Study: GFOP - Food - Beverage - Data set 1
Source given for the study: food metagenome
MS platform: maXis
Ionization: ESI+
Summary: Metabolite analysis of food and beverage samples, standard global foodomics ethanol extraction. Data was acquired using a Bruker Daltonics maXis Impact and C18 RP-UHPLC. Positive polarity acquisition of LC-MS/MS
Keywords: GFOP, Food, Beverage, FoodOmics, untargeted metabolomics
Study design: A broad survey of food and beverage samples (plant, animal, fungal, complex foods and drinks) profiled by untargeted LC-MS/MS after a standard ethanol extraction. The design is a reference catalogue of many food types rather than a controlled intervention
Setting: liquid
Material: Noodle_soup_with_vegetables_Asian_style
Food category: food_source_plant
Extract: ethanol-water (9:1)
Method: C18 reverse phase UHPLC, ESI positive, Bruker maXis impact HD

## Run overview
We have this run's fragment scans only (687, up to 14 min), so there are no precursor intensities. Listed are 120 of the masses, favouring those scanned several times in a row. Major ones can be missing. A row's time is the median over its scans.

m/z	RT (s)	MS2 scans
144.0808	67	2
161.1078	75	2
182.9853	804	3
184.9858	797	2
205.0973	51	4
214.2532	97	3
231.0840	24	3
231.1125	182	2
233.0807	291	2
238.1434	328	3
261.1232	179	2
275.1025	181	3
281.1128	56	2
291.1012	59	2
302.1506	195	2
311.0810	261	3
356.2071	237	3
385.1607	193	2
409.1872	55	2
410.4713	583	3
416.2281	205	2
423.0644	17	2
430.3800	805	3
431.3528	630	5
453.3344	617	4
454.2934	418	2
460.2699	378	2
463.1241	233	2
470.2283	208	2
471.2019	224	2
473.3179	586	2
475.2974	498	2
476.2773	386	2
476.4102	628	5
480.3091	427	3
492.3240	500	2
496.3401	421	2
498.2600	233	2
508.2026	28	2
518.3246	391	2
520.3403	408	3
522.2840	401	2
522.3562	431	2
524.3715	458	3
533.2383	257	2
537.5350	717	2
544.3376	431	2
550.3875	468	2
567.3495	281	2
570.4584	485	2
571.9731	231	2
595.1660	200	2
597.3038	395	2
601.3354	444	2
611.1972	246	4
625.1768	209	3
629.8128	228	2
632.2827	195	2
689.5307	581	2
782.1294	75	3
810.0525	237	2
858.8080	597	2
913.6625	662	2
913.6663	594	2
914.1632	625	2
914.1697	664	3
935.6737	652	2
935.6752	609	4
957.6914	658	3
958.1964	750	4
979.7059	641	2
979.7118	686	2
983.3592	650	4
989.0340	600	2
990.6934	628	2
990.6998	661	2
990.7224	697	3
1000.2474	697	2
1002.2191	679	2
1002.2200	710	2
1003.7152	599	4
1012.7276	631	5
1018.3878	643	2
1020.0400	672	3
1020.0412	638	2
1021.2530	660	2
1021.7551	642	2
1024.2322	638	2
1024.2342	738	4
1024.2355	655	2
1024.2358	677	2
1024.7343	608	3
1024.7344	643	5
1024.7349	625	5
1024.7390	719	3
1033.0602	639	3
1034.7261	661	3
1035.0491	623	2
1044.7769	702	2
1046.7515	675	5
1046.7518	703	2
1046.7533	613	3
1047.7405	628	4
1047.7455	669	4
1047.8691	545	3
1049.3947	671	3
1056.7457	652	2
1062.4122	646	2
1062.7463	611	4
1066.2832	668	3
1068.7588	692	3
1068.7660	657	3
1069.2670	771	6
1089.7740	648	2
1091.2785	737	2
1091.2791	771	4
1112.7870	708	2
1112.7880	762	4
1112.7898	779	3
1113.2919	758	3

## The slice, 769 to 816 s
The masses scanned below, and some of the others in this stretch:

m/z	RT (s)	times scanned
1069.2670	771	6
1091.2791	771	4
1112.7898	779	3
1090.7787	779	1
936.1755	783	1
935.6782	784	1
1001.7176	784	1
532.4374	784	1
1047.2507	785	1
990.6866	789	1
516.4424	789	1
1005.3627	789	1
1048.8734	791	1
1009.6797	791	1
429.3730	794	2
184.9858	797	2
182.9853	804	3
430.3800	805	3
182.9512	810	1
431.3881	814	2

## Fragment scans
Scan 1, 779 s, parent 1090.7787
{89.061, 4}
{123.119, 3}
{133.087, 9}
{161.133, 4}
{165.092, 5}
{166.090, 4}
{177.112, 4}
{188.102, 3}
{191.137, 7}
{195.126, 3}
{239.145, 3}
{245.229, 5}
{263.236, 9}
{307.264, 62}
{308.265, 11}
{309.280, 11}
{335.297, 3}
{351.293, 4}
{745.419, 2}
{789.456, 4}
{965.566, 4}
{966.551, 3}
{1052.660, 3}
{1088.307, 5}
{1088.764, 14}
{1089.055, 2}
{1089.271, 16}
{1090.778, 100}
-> Low-mass fragments fit 165.092 C10H13O2+, 161.133 C12H17+, 133.087 C6H13O3+.

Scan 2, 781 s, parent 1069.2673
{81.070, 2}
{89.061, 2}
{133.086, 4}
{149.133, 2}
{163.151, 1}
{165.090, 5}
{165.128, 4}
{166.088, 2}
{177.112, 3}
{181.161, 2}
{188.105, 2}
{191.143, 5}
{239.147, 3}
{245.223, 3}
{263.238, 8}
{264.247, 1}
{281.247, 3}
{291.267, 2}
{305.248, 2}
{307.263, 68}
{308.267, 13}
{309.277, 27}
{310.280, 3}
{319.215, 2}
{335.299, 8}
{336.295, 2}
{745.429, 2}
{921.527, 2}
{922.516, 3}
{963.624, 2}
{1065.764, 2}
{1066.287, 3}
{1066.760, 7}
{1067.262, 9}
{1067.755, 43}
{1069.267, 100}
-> Low-mass fragments fit 165.128 C11H17O+, 133.086 C6H13O3+.

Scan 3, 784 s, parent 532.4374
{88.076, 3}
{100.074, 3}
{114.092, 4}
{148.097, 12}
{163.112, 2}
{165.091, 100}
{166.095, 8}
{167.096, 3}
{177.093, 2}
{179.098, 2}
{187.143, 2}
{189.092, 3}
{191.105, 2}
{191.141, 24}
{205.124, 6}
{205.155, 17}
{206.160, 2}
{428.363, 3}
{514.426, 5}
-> Tentative composition C33H58NO4+. Estimated probability 0.58. Likely class: Prenol lipids.
Peak assignments: 148.097 C6H14NO3+ | 165.091 C10H13O2+ | 514.426 C33H56NO3+ loss of H2O

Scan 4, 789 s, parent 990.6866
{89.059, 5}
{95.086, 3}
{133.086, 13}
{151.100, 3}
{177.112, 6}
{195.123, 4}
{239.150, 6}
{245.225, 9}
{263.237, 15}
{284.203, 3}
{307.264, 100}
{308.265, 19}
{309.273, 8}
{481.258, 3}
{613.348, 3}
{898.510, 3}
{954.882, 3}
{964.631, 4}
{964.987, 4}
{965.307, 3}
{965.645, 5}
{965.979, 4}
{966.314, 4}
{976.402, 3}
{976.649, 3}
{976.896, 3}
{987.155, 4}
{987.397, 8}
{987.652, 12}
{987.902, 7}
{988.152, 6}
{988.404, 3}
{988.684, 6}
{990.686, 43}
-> Low-mass fragments fit 133.086 C6H13O3+, 89.059 C4H9O2+.

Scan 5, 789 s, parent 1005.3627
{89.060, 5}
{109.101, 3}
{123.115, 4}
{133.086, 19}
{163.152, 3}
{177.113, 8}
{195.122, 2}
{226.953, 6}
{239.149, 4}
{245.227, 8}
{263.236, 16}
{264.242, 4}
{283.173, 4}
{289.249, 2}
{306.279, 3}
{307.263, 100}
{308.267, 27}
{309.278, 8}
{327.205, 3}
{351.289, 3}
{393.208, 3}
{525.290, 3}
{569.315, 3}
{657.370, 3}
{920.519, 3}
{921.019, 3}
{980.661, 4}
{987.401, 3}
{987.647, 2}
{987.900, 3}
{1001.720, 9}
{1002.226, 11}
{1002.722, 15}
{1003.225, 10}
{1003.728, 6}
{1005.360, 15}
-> Low-mass fragments fit 133.086 C6H13O3+, 89.060 C4H9O2+.

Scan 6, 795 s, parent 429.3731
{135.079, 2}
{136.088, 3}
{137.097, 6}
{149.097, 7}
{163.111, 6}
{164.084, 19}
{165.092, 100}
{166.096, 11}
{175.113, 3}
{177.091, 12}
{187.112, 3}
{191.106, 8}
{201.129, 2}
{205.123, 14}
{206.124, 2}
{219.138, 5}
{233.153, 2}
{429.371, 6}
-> Likely formula C29H48O2 ([M+H]+, ion C29H49O2+). Estimated probability 0.74. Likely class: Prenol lipids.
Peak assignments: 137.097 C9H13O+ | 149.097 C10H13O+ | 164.084 C10H12O2+• | 165.092 C10H13O2+ | 177.091 C11H13O2+ | 191.106 C12H15O2+ | 205.123 C13H17O2+ | 219.138 C14H19O2+ | 429.371 C29H49O2+ (precursor)

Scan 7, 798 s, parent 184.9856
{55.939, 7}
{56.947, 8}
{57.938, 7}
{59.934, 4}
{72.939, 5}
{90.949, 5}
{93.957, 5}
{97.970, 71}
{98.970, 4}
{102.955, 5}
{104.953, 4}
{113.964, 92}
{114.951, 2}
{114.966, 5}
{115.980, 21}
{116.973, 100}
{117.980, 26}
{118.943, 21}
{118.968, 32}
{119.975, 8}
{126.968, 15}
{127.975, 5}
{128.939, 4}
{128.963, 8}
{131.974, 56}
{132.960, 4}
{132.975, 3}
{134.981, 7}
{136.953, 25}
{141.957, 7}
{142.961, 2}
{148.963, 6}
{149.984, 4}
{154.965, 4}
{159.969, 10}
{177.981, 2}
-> Likely inorganic or metal-containing ion. Estimated probability 0.80.

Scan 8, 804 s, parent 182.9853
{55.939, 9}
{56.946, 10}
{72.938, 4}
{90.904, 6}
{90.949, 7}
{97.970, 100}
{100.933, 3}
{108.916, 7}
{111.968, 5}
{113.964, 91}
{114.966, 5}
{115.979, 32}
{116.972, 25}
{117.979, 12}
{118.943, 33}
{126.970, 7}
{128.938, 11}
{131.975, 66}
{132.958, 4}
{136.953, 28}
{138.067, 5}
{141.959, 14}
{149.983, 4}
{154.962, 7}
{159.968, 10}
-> Likely inorganic or metal-containing ion. Estimated probability 0.80.

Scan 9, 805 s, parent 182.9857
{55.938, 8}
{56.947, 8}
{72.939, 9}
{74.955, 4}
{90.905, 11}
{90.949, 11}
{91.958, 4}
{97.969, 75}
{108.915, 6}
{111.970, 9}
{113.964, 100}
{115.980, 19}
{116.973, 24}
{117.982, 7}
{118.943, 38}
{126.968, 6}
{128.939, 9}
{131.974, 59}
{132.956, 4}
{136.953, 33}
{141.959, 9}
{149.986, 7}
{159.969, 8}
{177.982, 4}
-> Likely inorganic or metal-containing ion. Estimated probability 0.80.

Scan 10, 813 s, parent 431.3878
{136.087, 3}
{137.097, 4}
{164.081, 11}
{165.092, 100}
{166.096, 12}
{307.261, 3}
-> Formula candidates: C29H51O2+, score 0.31.

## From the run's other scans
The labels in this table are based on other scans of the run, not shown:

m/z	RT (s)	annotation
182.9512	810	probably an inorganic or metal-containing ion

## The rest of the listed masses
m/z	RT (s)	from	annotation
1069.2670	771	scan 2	unknown
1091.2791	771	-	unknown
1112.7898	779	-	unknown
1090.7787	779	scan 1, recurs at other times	unknown (perhaps background, or a peak's tail)
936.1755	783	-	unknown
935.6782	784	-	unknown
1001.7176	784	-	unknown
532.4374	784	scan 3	tentatively C33H58NO4+
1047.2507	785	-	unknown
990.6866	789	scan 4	unknown
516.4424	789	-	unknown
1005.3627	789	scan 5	unknown
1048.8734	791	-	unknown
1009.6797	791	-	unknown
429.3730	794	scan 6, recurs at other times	probably C29H48O2 [M+H]+ (perhaps background, or a peak's tail)
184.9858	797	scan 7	probably an inorganic or metal-containing ion
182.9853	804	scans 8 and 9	probably an inorganic or metal-containing ion
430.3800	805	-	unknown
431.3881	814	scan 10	unknown